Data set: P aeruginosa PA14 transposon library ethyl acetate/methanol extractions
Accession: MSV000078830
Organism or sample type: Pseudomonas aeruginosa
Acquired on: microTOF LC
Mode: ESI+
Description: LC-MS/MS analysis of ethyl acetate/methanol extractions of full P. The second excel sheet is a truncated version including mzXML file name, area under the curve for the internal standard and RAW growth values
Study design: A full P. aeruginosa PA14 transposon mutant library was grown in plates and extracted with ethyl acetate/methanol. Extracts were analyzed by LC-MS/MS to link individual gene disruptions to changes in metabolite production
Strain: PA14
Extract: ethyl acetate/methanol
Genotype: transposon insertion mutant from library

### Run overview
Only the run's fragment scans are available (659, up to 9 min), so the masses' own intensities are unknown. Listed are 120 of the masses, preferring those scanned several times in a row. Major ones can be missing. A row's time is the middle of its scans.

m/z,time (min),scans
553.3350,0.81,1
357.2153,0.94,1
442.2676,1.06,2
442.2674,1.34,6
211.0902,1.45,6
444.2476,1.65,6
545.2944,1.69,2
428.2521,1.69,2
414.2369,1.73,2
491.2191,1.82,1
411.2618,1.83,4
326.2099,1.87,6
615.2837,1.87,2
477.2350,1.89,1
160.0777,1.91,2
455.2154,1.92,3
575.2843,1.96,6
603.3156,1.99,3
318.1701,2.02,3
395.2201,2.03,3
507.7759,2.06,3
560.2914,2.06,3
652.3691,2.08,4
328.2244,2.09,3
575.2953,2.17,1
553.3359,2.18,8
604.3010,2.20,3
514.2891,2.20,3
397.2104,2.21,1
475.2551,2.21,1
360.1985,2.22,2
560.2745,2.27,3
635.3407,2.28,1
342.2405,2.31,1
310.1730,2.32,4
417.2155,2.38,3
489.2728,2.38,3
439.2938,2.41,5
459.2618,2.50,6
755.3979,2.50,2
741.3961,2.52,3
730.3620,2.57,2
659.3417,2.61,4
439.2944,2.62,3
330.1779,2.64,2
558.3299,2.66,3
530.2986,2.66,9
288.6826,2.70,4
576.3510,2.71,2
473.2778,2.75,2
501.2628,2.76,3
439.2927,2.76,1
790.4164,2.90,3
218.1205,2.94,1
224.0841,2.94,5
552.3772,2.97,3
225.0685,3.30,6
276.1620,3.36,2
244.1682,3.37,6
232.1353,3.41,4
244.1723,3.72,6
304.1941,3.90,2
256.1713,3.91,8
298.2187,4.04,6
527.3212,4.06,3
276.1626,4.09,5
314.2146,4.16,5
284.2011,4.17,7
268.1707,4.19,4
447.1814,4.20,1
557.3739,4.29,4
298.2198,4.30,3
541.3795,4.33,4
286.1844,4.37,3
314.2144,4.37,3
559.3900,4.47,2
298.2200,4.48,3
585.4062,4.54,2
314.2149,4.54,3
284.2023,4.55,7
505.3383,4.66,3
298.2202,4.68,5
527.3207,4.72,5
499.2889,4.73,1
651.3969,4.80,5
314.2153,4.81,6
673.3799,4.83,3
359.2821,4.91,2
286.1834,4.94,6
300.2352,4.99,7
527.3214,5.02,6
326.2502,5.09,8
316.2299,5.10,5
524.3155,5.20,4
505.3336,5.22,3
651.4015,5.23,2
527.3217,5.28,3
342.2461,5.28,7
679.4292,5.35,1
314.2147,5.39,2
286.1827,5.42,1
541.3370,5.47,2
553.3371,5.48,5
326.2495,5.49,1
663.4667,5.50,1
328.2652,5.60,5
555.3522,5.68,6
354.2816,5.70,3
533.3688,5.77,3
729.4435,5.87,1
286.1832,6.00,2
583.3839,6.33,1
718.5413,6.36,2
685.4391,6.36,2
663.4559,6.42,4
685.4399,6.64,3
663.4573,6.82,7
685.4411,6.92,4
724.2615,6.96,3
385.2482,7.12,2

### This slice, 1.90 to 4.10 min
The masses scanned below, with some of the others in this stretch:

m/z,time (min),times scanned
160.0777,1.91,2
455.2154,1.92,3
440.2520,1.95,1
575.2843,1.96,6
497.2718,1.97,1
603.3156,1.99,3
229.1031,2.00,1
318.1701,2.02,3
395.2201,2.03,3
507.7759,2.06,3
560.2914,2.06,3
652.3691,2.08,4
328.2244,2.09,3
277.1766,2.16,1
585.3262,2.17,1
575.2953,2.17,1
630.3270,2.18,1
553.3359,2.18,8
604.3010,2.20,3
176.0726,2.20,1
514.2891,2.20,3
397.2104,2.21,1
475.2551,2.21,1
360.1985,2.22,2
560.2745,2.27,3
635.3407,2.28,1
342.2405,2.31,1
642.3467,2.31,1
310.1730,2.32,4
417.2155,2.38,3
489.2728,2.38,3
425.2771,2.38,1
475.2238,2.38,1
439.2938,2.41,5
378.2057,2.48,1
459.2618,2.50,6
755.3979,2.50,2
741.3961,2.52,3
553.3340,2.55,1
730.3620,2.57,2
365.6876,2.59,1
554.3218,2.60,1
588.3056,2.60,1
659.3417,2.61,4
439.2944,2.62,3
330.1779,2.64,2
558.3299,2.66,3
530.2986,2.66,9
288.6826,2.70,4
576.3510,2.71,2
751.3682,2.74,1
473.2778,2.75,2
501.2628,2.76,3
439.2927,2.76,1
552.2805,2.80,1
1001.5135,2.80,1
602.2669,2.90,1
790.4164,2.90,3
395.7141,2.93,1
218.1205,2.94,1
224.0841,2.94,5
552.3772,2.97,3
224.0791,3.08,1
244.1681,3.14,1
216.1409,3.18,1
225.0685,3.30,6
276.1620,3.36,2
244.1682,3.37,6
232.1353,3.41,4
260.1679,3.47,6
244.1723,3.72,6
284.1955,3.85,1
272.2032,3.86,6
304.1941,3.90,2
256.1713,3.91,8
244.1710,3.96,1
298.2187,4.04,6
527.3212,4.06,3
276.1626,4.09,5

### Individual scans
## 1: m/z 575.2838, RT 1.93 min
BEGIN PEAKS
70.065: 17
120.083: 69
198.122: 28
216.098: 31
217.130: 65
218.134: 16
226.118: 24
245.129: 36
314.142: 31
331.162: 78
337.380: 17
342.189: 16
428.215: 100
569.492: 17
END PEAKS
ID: [M+H]+ of C27H38N6O8; a weak lead is NC(=O)CCC(NC(=O)C1CCCN1C(=O)C1CCCN1C(=O)C(N)Cc1ccccc1)C(=O)NC(CO)C(=O)O or something close to it. Estimated probability 0.66. Likely class: Polypeptides. This scan alone may not settle the call.
Peak formulas, by exact mass: 70.065 C4H8N+; 198.122 C9H16N3O2+; 216.098 C8H14N3O4+; 217.130 C8H17N4O3+; 226.118 C10H16N3O3+; 245.129 C14H17N2O2+

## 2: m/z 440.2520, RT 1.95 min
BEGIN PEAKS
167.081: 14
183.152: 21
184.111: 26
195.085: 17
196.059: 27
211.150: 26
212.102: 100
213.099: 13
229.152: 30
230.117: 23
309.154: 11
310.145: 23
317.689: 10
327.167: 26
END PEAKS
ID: C20H34N5O6+; most likely C20H33N5O6 as [M+H]+. No structure assigned. This scan alone may not settle the call. Estimated probability 0.91.
Peak formulas, by exact mass: 167.081 C8H11N2O2+; 184.111 C13H14N+; 195.085 C7H15O6+; 211.150 C16H19+; 212.102 C9H14N3O3+; 213.099 C8H13N4O3+; 229.152 C11H21N2O3+; 230.117 C14H16NO2+; 309.154 C14H21N4O4+ (loss of C6H13NO2)
Ranked candidates for C20H33N5O6 [M+H]+: CCC(C)C(N)C(=O)N1CCCC1C(=O)NC(CC(N)=O)C(=O)N1CCCC1C(=O)O (in silico) 0.06; CC(C)CC(N)C(=O)N1CCCC1C(=O)NC(CC(N)=O)C(=O)N1CCCC1C(=O)O (in silico) 0.05; other 0.89

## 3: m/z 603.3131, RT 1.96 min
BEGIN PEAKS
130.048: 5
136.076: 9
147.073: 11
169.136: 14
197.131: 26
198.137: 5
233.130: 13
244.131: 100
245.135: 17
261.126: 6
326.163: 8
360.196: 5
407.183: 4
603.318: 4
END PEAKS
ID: Likely CC(C)C(N)C(=O)N1CCCC1C(=O)NC(Cc1ccc(O)cc1)C(=O)N1CCCC1C(=O)NC(CCC(N)=O)C(=O)O or a close isomer (C29H42N6O8, [M+H]+). Estimated probability 0.73. Likely class: Polypeptides. This scan alone may not settle the call.
Peak formulas, by exact mass: 136.076 C8H10NO+; 197.131 C15H17+; 233.130 C13H17N2O2+; 603.318 precursor

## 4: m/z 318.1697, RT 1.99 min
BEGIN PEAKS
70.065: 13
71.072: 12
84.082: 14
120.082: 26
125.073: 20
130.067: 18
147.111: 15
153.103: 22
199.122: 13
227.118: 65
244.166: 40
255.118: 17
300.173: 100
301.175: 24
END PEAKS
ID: Best ion formula, uncertain: C18H24NO4+. This scan alone may not settle the call. Some main peaks are unassigned, so the spectrum may be mixed.

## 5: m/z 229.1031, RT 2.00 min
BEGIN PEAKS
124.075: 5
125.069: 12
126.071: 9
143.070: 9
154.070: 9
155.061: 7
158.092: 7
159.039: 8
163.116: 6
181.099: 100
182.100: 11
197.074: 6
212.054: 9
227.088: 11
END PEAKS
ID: Best ion formula, uncertain: C10H17N2O2S+. Estimated probability 0.68.
Peak formulas, by exact mass: 124.075 C7H10NO+ (loss of C3H7NOS); 154.070 C8H12NS+ (loss of C2H5NO2); 181.099 C9H13N2O2+ (loss of CH4S); 197.074 C9H13N2OS+ (loss of CH4O)
Ranked candidates for C10H16N2O2S [M+H]+: cyclo(methionylpropyl), CSCCC1NC(=O)C2CCCN2C1=O 0.29; other 0.71

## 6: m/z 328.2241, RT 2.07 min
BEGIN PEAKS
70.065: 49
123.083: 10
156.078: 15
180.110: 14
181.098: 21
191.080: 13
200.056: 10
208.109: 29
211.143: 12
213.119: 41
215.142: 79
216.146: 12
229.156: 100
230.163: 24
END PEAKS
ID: Best ion formula, uncertain: C16H30N3O4+. Estimated probability 0.58.
Peak formulas, by exact mass: 70.065 C4H8N+; 181.098 C9H13N2O2+ (loss of C7H17NO2); 211.143 C11H19N2O2+ (loss of C5H11NO2); 215.142 C15H19O+; 229.156 C11H21N2O3+ (loss of C5H9NO)
Ranked candidates for C16H29N3O4 [M+H]+: Diprotin B, CC(C)CC(NC(=O)C1CCCN1C(=O)C(N)C(C)C)C(=O)O 0.31; CCC(C)C(NC(=O)C1CCCN1C(=O)C(N)C(C)C)C(=O)O 0.05; other 0.64

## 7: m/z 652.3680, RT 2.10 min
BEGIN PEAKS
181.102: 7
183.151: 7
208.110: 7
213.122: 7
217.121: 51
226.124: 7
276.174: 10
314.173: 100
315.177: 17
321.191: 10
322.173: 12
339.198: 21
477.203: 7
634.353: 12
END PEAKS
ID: C30H50N7O9+; most likely C30H49N7O9 as [M+H]+. No structure assigned. Estimated probability 0.85.
Peak formulas, by exact mass: 181.102 C14H13+; 183.151 C10H19N2O+; 276.174 C20H22N+; 477.203 C22H29N4O8+ (loss of C8H21N3O); 634.353 C30H48N7O8+ (loss of H2O)
Ranked candidates for C30H49N7O9 [M+H]+: CC(C)CC(NC(=O)C1CCCN1C(=O)C(N)CCC(N)=O)C(=O)N1CCCC1C(=O)N1CCCC1C(=O)NC(C(=O)O)C(C)O (in silico) 0.13; other 0.87

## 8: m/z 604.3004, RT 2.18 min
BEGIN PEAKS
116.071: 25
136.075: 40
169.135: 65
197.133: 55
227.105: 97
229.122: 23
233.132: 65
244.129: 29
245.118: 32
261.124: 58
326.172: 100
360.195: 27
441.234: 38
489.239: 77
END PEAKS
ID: Likely beta-casochemotide-1, CC(C)C(NC(=O)C1CCCN1C(=O)C(N)Cc1ccc(O)cc1)C(=O)NC(CCC(=O)O)C(=O)N1CCCC1C(=O)O or a close isomer (C29H41N5O9, [M+H]+). Estimated probability 0.72. Likely class: Polypeptides.
Peak formulas, by exact mass: 116.071 C5H10NO2+; 136.075 C8H10NO+; 169.135 C9H17N2O+; 197.133 C15H17+; 229.122 C15H17O2+; 233.132 C18H17+; 244.129 C10H18N3O4+; 245.118 C15H17O3+; 261.124 C14H17N2O3+; 489.239 C24H33N4O7+ (loss of C5H9NO2)

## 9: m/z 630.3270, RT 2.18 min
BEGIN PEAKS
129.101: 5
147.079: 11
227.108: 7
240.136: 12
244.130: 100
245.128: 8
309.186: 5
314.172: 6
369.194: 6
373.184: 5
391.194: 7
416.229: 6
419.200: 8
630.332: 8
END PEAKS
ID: C30H44N7O8+; most likely C30H43N7O8 as [M+H]+. No structure assigned. Estimated probability 0.90. Likely class: Polypeptides. This scan alone may not settle the call.
Peak formulas, by exact mass: 245.128 C14H17N2O2+; 630.332 precursor
Ranked candidates for C30H43N7O8 [M+H]+: NCCCCC(NC(=O)C1CCC(=O)N1)C(=O)NC(Cc1ccccc1)C(=O)N1CCCC1C(=O)NC(CCC(N)=O)C(=O)O (in silico) 0.19; other 0.81

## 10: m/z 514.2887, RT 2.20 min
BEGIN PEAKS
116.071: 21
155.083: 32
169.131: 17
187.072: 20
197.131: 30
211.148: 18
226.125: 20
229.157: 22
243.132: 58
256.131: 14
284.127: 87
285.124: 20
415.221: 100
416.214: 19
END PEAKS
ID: C23H40N5O8+; most likely C23H39N5O8 as [M+H]+. No structure assigned. This scan alone may not settle the call. Estimated probability 0.81.
Peak formulas, by exact mass: 116.071 C5H10NO2+; 155.083 C7H11N2O2+; 187.072 C7H11N2O4+; 197.131 C15H17+; 211.148 C16H19+; 284.127 C12H18N3O5+; 415.221 C18H31N4O7+ (loss of C5H9NO)

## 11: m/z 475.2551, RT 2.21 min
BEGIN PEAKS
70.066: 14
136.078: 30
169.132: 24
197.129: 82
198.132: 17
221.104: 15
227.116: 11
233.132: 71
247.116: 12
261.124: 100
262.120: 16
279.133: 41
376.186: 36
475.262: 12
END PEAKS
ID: C24H35N4O6+; most likely C24H34N4O6 as [M+H]+. No structure assigned. This scan alone may not settle the call. Estimated probability 0.76.
Peak formulas, by exact mass: 70.066 C4H8N+; 169.132 C9H17N2O+; 197.129 C10H17N2O2+; 233.132 C18H17+; 247.116 C11H19O6+; 261.124 C14H17N2O3+; 262.120 C13H16N3O3+; 376.186 C19H26N3O5+ (loss of C5H9NO)
Ranked candidates for C24H34N4O6 [M+H]+: CC(C)C(N)C(=O)N1CCCC1C(=O)NC(Cc1ccc(O)cc1)C(=O)N1CCCC1C(=O)O (in silico) 0.16; other 0.84

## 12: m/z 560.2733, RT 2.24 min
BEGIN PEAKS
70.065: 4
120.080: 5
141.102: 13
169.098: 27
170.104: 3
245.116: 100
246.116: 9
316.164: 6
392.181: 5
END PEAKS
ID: Likely CC(N)C(=O)N1CCCC1C(=O)NC(Cc1ccccc1)C(=O)N1CCCC1C(=O)NC(CCC(=O)O)C(=O)O or a close isomer (C27H37N5O8, [M+H]+). Estimated probability 0.75.
Peak formulas, by exact mass: 120.080 C8H10N+; 141.102 C7H13N2O+; 169.098 C8H13N2O2+

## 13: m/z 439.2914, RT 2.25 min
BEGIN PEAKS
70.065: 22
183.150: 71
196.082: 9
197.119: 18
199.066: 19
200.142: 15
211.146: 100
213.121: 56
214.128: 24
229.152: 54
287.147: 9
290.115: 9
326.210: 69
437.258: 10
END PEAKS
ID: Best ion formula, uncertain: C22H39N4O5+. Estimated probability 0.58.
Peak formulas, by exact mass: 70.065 C4H8N+; 183.150 C10H19N2O+; 197.119 C11H17O3+; 229.152 C11H21N2O3+

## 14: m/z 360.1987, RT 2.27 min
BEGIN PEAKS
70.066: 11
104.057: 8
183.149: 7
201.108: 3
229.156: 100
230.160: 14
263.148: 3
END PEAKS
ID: Best ion formula, uncertain: C16H30N3O4S+. This scan alone may not settle the call. Estimated probability 0.54.
Peak formulas, by exact mass: 70.066 C4H8N+; 183.149 C10H19N2O+ (loss of C6H11NO3S); 229.156 C11H21N2O3+ (loss of C5H9NOS)
Ranked candidates for C16H29N3O4S [M+H]+: Met-Pro-Ile, CCC(C)C(NC(=O)C1CCCN1C(=O)C(N)CCSC)C(=O)O 0.18; Met-Pro-Leu, CSCCC(N)C(=O)N1CCCC1C(=O)NC(CC(C)C)C(=O)O 0.04; other 0.78

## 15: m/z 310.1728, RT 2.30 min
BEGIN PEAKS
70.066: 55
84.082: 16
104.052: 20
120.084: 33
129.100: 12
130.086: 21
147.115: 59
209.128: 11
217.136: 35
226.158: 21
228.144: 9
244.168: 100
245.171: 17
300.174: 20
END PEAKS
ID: Best ion formula, uncertain: C19H21FN3+. This scan alone may not settle the call. Some main peaks are unassigned, so the spectrum may be mixed.

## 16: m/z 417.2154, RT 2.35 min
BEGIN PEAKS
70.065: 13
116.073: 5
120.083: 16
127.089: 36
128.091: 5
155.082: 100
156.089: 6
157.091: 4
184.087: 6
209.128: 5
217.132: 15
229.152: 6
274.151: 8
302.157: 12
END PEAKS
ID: Best ion formula, uncertain: C21H29N4O5+. Estimated probability 0.58.
Peak formulas, by exact mass: 70.065 C4H8N+; 155.082 C7H11N2O2+; 184.087 C11H10N3+; 209.128 C11H17N2O2+; 217.132 C13H17N2O+; 229.152 C11H21N2O3+ (loss of C10H8N2O2)
Ranked candidates for C21H28N4O5 [M+H]+: NC(Cc1ccccc1)C(=O)N1CCCC1C(=O)NCC(=O)N1CCCC1C(=O)O 0.21; NCC(=O)N1CCCC1C(=O)NC(Cc1ccccc1)C(=O)N1CCCC1C(=O)O (in silico) 0.04; other 0.75

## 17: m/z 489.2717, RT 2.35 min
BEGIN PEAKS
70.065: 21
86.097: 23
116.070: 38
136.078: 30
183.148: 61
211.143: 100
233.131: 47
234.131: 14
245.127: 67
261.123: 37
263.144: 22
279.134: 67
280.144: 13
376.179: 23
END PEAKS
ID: [M+H]+ of C25H36N4O6; a weak lead is CC(C)CC(N)C(=O)N1CCCC1C(=O)NC(Cc1ccc(O)cc1)C(=O)N1CCCC1C(=O)O or something close to it. Estimated probability 0.52. Likely class: Polypeptides.
Peak formulas, by exact mass: 70.065 C4H8N+; 86.097 C5H12N+; 116.070 C5H10NO2+; 183.148 C10H19N2O+; 211.143 C11H19N2O2+; 233.131 C18H17+; 261.123 C14H17N2O3+; 263.144 C19H19O+; 279.134 C14H19N2O4+; 280.144 C17H18N3O+
Ranked candidates for C25H36N4O6 [M+H]+: CC(C)CC(N)C(=O)N1CCCC1C(=O)NC(Cc1ccc(O)cc1)C(=O)N1CCCC1C(=O)O 0.38; CCC(C)C(N)C(=O)N1CCCC1C(=O)NC(Cc1ccc(O)cc1)C(=O)N1CCCC1C(=O)O (in silico) 0.06; other 0.56

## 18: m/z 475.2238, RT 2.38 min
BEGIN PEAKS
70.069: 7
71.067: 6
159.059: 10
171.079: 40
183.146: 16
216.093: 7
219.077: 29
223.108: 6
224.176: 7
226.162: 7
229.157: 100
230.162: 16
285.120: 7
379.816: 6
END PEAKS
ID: C20H35N4O7S+; most likely C20H34N4O7S as [M+H]+. No structure assigned. This scan alone may not settle the call. Estimated probability 0.88.
Peak formulas, by exact mass: 159.059 C6H11N2OS+; 223.108 C11H15N2O3+; 224.176 C12H22N3O+; 226.162 C13H24NS+

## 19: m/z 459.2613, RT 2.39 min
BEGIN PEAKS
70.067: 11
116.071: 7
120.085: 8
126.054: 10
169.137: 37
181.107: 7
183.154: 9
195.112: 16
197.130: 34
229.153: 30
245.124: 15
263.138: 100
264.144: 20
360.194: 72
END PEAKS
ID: Best ion formula, uncertain: C24H35N4O5+. This scan alone may not settle the call. Estimated probability 0.75.
Peak formulas, by exact mass: 116.071 C5H10NO2+; 126.054 C6H8NO2+; 195.112 C10H15N2O2+; 197.130 C10H17N2O2+; 229.153 C11H21N2O3+; 245.124 C9H17N4O4+; 263.138 C14H19N2O3+ (loss of C10H16N2O2); 360.194 C19H26N3O4+ (loss of C5H9NO)
Ranked candidates for C24H34N4O5 [M+H]+: CC(C)C(N)C(=O)N1CCCC1C(=O)N1CCCC1C(=O)NC(Cc1ccccc1)C(=O)O (in silico) 0.08; CC(C)C(NC(=O)C1CCCN1)C(=O)N1CCCC1C(=O)NC(Cc1ccccc1)C(=O)O (in silico) 0.04; other 0.88

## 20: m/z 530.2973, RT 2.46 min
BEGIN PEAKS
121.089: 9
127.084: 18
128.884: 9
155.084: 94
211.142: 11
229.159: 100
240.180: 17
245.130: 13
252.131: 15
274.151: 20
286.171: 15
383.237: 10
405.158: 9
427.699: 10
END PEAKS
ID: [M+H]+ of C27H39N5O6; a weak lead is CCC(C)C(NC(=O)C1CCCN1C(=O)CNC(=O)C1CCCN1C(=O)C(N)Cc1ccccc1)C(=O)O or something close to it. Estimated probability 0.52. Likely class: Polypeptides. This scan alone may not settle the call.
Peak formulas, by exact mass: 155.084 C12H11+; 229.159 C16H21O+; 240.180 C11H22N5O+; 274.151 C10H20N5O4+; 286.171 C8H24N5O6+
Ranked candidates for C27H39N5O6 [M+H]+: CCC(C)C(NC(=O)C1CCCN1C(=O)CNC(=O)C1CCCN1C(=O)C(N)Cc1ccccc1)C(=O)O 0.29; CC(C)CC(NC(=O)C1CCCN1C(=O)CNC(=O)C1CCCN1C(=O)C(N)Cc1ccccc1)C(=O)O (in silico) 0.07; CCC(C)C(NC(=O)C1CCCN1C(=O)C(Cc1ccccc1)NC(=O)C1CCCN1C(=O)CN)C(=O)O 0.03; other 0.61

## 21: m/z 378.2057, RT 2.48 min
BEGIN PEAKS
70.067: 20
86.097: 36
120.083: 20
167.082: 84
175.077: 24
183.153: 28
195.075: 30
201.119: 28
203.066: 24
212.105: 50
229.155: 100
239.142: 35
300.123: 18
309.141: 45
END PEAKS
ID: Best ion formula, uncertain: C16H32N3O5S+. This ion alone may not settle the call. Estimated probability 0.50.
Peak formulas, by exact mass: 70.067 C4H8N+; 86.097 C5H12N+; 167.082 C8H11N2O2+; 175.077 C11H11O2+; 195.075 C9H11N2O3+; 229.155 C11H21N2O3+ (loss of C5H11NO2S); 300.123 C14H22NO4S+

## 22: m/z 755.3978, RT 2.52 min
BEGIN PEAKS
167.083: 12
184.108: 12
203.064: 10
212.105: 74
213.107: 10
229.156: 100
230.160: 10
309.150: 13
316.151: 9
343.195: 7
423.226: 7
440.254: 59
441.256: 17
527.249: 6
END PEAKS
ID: C33H55N8O12+; most likely C33H54N8O12 as [M+H]+. No structure assigned. Estimated probability 0.89.
Peak formulas, by exact mass: 167.083 C8H11N2O2+; 184.108 C8H14N3O2+

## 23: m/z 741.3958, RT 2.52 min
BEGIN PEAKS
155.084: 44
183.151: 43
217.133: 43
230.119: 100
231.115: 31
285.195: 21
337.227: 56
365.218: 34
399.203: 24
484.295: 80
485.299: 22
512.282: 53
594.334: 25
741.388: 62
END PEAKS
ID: [M+H]+ of C36H52N8O9; a weak lead is CCC(C)C(NC(=O)C1CCCN1C(=O)CNC(=O)C1CCCN1C(=O)C(N)Cc1ccccc1)C(=O)N1CCCC1C(=O)NC(CC(N)=O)C(=O)O or something close to it. Estimated probability 0.61.
Peak formulas, by exact mass: 155.084 C12H11+; 183.151 C10H19N2O+; 217.133 C13H17N2O+; 741.388 precursor

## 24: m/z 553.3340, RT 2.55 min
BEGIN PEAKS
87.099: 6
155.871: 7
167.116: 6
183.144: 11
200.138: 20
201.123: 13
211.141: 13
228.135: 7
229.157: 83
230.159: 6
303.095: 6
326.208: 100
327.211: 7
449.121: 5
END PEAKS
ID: C26H45N6O7+; most likely C26H44N6O7 as [M+H]+. No structure assigned. This scan alone may not settle the call. Estimated probability 0.74.
Peak formulas, by exact mass: 201.123 C9H17N2O3+; 211.141 C6H19N4O4+; 228.135 C10H18N3O3+
Ranked candidates for C26H44N6O7 [M+H]+: CCC(C)C(NC(=O)C(N)CC(N)=O)C(=O)N1CCCC1C(=O)N1CCCC1C(=O)NC(CC(C)C)C(=O)O 0.25; CCC(C)C(NC(=O)C1CCCN1C(=O)C1CCCN1C(=O)C(NC(=O)C(N)CC(N)=O)C(C)CC)C(=O)O (in silico) 0.07; other 0.68

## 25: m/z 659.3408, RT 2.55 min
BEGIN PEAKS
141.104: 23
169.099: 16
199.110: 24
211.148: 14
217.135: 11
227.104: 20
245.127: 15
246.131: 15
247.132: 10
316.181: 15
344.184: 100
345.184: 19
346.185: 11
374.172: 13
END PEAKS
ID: C32H47N6O9+; most likely C32H46N6O9 as [M+H]+. No structure assigned. Estimated probability 0.92. Likely class: Carboxylic acids and derivatives. This scan alone may not settle the call.
Peak formulas, by exact mass: 141.104 C7H13N2O+; 169.099 C13H13+; 211.148 C16H19+; 217.135 C13H17N2O+; 246.131 C11H20NO5+
Ranked candidates for C32H46N6O9 [M+H]+: CC(N)C(=O)N1CCCC1C(=O)NC(Cc1ccccc1)C(=O)N1CCCC1C(=O)NC(CCC(=O)O)C(=O)NC(C(=O)O)C(C)C (in silico) 0.20; other 0.80

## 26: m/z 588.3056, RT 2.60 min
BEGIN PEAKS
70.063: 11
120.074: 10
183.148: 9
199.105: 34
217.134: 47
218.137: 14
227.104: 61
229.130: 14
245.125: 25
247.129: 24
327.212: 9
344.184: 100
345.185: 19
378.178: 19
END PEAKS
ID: C29H42N5O8+; most likely C29H41N5O8 as [M+H]+. No structure assigned. This scan alone may not settle the call. Estimated probability 0.71.
Peak formulas, by exact mass: 199.105 C4H15N4O5+; 217.134 C13H17N2O+; 227.104 C10H15N2O4+; 229.130 C9H17N4O3+; 245.125 C9H17N4O4+; 247.129 C10H19N2O5+

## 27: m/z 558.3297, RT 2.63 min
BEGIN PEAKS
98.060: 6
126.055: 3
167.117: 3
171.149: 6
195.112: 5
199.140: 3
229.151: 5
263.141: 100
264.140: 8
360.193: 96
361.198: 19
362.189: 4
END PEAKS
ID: Likely CC(C)C(N)C(=O)NC(C(=O)N1CCCC1C(=O)N1CCCC1C(=O)NC(Cc1ccccc1)C(=O)O)C(C)C or a close isomer (C29H43N5O6, [M+H]+). Estimated probability 0.77. Likely class: Polypeptides.
Peak formulas, by exact mass: 98.060 C5H8NO+; 171.149 C9H19N2O+; 195.112 C10H15N2O2+; 264.140 C18H18NO+; 360.193 C19H26N3O4+ (loss of C10H18N2O2)

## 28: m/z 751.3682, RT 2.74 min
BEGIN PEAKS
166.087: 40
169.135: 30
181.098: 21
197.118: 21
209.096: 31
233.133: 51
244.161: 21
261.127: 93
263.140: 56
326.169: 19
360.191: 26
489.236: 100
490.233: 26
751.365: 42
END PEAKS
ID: [M+H]+ of C38H50N6O10; a weak lead is CC(C)C(NC(=O)C1CCCN1C(=O)C(N)Cc1ccc(O)cc1)C(=O)NC(CCC(=O)O)C(=O)N1CCCC1C(=O)NC(Cc1ccccc1)C(=O)O or something close to it. This scan alone may not settle the call. Estimated probability 0.54.
Peak formulas, by exact mass: 166.087 C9H12NO2+; 169.135 C9H17N2O+; 181.098 C9H13N2O2+; 197.118 C11H17O3+; 209.096 C15H13O+; 233.133 C18H17+; 263.140 C14H19N2O3+; 751.365 precursor

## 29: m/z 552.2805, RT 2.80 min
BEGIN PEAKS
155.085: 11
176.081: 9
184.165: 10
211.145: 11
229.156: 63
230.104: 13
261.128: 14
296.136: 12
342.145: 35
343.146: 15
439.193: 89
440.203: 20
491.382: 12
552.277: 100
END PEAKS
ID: C27H39N5NaO6+; most likely C27H39N5O6 as [M+Na]+. No structure assigned. This scan alone may not settle the call. Estimated probability 0.79.
Ranked candidates for C27H39N5O6 [M+Na]+: CC(C)CC(NC(=O)C1CCCN1C(=O)C(Cc1ccccc1)NC(=O)C1CCCN1C(=O)CN)C(=O)O 0.04; CCC(C)C(NC(=O)C1CCCN1C(=O)C(Cc1ccccc1)NC(=O)C1CCCN1C(=O)CN)C(=O)O 0.04; CCC(C)C(NC(=O)C1CCCN1C(=O)C(Cc1ccccc1)NC(=O)CNC(=O)C1CCCN1)C(=O)O (in silico) 0.04; other 0.88

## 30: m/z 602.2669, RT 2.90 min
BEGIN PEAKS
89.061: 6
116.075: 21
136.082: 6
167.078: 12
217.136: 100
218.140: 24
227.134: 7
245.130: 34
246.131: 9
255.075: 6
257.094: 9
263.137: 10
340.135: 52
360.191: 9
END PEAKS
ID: C29H40N5O7S+; most likely C29H39N5O7S as [M+H]+. No structure assigned. This scan alone may not settle the call. Estimated probability 0.80.
Ranked candidates for C29H39N5O7S [M+H]+: CSCCC(NC(=O)C1CCC(=O)N1)C(=O)N1CCCC1C(=O)NC(Cc1ccccc1)C(=O)N1CCCC1C(=O)O (in silico) 0.16; other 0.84

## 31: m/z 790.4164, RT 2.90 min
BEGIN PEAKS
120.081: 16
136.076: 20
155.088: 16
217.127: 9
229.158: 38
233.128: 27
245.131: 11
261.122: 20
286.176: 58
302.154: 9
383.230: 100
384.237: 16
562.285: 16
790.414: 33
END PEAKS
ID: [M+H]+ of C41H55N7O9; a weak lead is CCC(C)C(NC(=O)C1CCCN1C(=O)CNC(=O)C1CCCN1C(=O)C(Cc1ccccc1)NC(=O)C1CCCN1C(=O)C(N)Cc1ccc(O)cc1)C(=O)O or something close to it. Estimated probability 0.65.
Peak formulas, by exact mass: 120.081 C8H10N+; 136.076 C8H10NO+; 229.158 C16H21O+; 233.128 C13H17N2O2+; 790.414 precursor

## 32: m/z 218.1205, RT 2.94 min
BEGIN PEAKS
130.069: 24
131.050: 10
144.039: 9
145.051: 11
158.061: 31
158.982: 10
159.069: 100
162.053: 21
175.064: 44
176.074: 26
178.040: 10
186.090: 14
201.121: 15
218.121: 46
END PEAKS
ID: Best ion formula, uncertain: C13H16NO2+. This scan alone may not settle the call. Estimated probability 0.55.
Peak formulas, by exact mass: 131.050 C9H7O+ (loss of C4H9NO); 158.061 C10H8NO+ (loss of C3H8O); 162.053 C9H8NO2+ (loss of C4H8); 186.090 C12H12NO+ (loss of CH4O)
Ranked candidates for C13H15NO2 [M+H]+: 2-butyl-1-hydroxyquinolin-4-one, CCCCc1cc(=O)c2ccccc2n1O 0.07; CC(C)Cc1cc(=O)c2ccccc2n1O (in silico) 0.03; other 0.90

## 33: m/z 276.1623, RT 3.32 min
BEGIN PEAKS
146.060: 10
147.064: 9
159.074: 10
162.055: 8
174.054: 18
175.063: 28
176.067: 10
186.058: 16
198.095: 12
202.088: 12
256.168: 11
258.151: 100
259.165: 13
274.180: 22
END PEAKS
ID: Best ion formula, uncertain: C16H22NO3+. This scan alone may not settle the call. Estimated probability 0.85.
Peak formulas, by exact mass: 146.060 C9H8NO+ (loss of C7H14O2); 162.055 C9H8NO2+ (loss of C7H14O); 174.054 C10H8NO2+ (loss of C6H14O); 202.088 C12H12NO2+ (loss of C4H10O); 258.151 C16H20NO2+ (loss of H2O)

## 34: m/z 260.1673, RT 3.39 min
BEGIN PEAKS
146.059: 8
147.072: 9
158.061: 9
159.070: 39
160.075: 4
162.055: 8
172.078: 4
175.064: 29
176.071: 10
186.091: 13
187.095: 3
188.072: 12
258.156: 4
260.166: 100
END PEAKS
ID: Likely calcium adduct ion: CaC15H26N+. Estimated probability 0.70.

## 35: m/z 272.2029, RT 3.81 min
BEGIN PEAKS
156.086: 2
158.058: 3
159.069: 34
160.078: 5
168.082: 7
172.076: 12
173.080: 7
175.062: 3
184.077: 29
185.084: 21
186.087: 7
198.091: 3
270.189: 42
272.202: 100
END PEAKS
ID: Best ion formula, uncertain: C18H26NO+. This scan alone may not settle the call.

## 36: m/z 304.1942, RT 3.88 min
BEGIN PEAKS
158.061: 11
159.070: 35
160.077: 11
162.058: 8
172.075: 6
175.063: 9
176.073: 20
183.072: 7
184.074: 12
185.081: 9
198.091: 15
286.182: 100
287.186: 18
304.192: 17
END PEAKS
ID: Best ion formula, uncertain: C18H26NO3+. Estimated probability 0.61.
Peak formulas, by exact mass: 158.061 C10H8NO+ (loss of C8H18O2); 160.077 C10H10NO+ (loss of C8H16O2); 172.075 C11H10NO+ (loss of C7H16O2); 286.182 C18H24NO2+ (loss of H2O); 304.192 precursor

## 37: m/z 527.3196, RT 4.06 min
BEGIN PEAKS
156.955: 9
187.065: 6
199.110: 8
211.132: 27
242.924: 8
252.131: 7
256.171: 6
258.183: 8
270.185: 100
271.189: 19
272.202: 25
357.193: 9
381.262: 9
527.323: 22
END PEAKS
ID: [M+Na]+ of C26H48O9; a weak lead is Rha-C10-C10, CCCCCCCC(CC(=O)O)OC(=O)CC(CCCCCCC)OC1OC(C)C(O)C(O)C1O or something close to it. Estimated probability 0.63.
Peak formulas, by exact mass: 357.193 C18H29O7+; 381.262 C20H38NaO5+ (loss of C6H10O4); 527.323 precursor

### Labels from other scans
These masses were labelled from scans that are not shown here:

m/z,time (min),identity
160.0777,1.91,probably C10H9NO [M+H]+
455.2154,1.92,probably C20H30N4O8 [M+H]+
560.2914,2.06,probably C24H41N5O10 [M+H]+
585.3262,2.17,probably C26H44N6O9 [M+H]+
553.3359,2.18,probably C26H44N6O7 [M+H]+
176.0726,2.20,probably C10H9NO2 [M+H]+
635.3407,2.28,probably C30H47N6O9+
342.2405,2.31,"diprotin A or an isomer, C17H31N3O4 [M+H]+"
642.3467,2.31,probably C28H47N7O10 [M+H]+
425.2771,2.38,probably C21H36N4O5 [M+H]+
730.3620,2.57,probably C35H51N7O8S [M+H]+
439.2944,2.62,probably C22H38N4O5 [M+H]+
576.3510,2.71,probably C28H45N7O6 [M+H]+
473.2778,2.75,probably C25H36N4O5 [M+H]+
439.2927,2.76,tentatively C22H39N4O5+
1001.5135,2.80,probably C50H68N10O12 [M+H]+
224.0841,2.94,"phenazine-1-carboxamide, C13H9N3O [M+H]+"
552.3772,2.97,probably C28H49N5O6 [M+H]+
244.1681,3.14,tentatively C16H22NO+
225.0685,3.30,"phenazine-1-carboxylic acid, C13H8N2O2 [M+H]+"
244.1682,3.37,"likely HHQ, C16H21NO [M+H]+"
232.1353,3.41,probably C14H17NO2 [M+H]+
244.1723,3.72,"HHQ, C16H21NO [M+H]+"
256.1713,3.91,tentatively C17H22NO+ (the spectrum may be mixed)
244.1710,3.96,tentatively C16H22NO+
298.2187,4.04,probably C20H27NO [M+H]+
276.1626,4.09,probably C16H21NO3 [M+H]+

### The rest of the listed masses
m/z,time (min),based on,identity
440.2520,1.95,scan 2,probably C20H33N5O6 [M+H]+
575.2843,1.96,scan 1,"tentatively NC(=O)CCC(NC(=O)C1CCCN1C(=O)C1CCCN1C(=O)C(N)Cc1ccccc1)C(=O)NC(CO)C(=O)O or an isomer, C27H38N6O8 [M+H]+"
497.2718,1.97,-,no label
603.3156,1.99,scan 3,"likely CC(C)C(N)C(=O)N1CCCC1C(=O)NC(Cc1ccc(O)cc1)C(=O)N1CCCC1C(=O)NC(CCC(N)=O)C(=O)O or an isomer, C29H42N6O8 [M+H]+"
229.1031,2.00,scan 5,tentatively C10H17N2O2S+
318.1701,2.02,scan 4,tentatively C18H24NO4+ (the spectrum may be mixed)
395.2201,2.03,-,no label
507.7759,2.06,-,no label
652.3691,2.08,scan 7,probably C30H49N7O9 [M+H]+
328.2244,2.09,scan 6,tentatively C16H30N3O4+
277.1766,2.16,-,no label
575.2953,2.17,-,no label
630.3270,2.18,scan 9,probably C30H43N7O8 [M+H]+
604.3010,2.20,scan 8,"likely beta-casochemotide-1 or an isomer, C29H41N5O9 [M+H]+"
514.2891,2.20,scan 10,probably C23H39N5O8 [M+H]+
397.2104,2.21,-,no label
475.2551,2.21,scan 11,probably C24H34N4O6 [M+H]+
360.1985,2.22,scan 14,tentatively C16H30N3O4S+
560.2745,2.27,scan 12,"likely CC(N)C(=O)N1CCCC1C(=O)NC(Cc1ccccc1)C(=O)N1CCCC1C(=O)NC(CCC(=O)O)C(=O)O or an isomer, C27H37N5O8 [M+H]+"
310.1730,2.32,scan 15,tentatively C19H21FN3+ (the spectrum may be mixed)
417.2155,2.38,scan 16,tentatively C21H29N4O5+
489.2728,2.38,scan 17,"tentatively CC(C)CC(N)C(=O)N1CCCC1C(=O)NC(Cc1ccc(O)cc1)C(=O)N1CCCC1C(=O)O or an isomer, C25H36N4O6 [M+H]+"
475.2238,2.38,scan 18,probably C20H34N4O7S [M+H]+
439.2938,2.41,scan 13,tentatively C22H39N4O5+
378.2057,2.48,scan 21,tentatively C16H32N3O5S+
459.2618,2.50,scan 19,tentatively C24H35N4O5+
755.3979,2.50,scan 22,probably C33H54N8O12 [M+H]+
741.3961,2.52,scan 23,"tentatively CCC(C)C(NC(=O)C1CCCN1C(=O)CNC(=O)C1CCCN1C(=O)C(N)Cc1ccccc1)C(=O)N1CCCC1C(=O)NC(CC(N)=O)C(=O)O or an isomer, C36H52N8O9 [M+H]+"
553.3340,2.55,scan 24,probably C26H44N6O7 [M+H]+
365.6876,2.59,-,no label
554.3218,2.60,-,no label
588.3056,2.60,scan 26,probably C29H41N5O8 [M+H]+
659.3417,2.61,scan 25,probably C32H46N6O9 [M+H]+
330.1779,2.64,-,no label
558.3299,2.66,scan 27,"likely CC(C)C(N)C(=O)NC(C(=O)N1CCCC1C(=O)N1CCCC1C(=O)NC(Cc1ccccc1)C(=O)O)C(C)C or an isomer, C29H43N5O6 [M+H]+"
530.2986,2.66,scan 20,"tentatively CCC(C)C(NC(=O)C1CCCN1C(=O)CNC(=O)C1CCCN1C(=O)C(N)Cc1ccccc1)C(=O)O or an isomer, C27H39N5O6 [M+H]+"
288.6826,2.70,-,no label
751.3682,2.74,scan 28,"tentatively CC(C)C(NC(=O)C1CCCN1C(=O)C(N)Cc1ccc(O)cc1)C(=O)NC(CCC(=O)O)C(=O)N1CCCC1C(=O)NC(Cc1ccccc1)C(=O)O or an isomer, C38H50N6O10 [M+H]+"
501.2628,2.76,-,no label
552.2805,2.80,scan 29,probably C27H39N5O6 [M+Na]+
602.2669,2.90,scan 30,probably C29H39N5O7S [M+H]+
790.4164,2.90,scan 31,"tentatively CCC(C)C(NC(=O)C1CCCN1C(=O)CNC(=O)C1CCCN1C(=O)C(Cc1ccccc1)NC(=O)C1CCCN1C(=O)C(N)Cc1ccc(O)cc1)C(=O)O or an isomer, C41H55N7O9 [M+H]+"
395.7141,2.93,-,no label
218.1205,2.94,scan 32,tentatively C13H16NO2+
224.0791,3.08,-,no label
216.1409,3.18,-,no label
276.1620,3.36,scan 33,tentatively C16H22NO3+
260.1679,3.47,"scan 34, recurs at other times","probably a calcium adduct ion (perhaps background, or a peak's tail)"
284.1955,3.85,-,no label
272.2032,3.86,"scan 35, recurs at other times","tentatively C18H26NO+ (perhaps background, or a peak's tail)"
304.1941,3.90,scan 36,tentatively C18H26NO3+
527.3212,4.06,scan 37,"tentatively Rha-C10-C10 or an isomer, C26H48O9 [M+Na]+"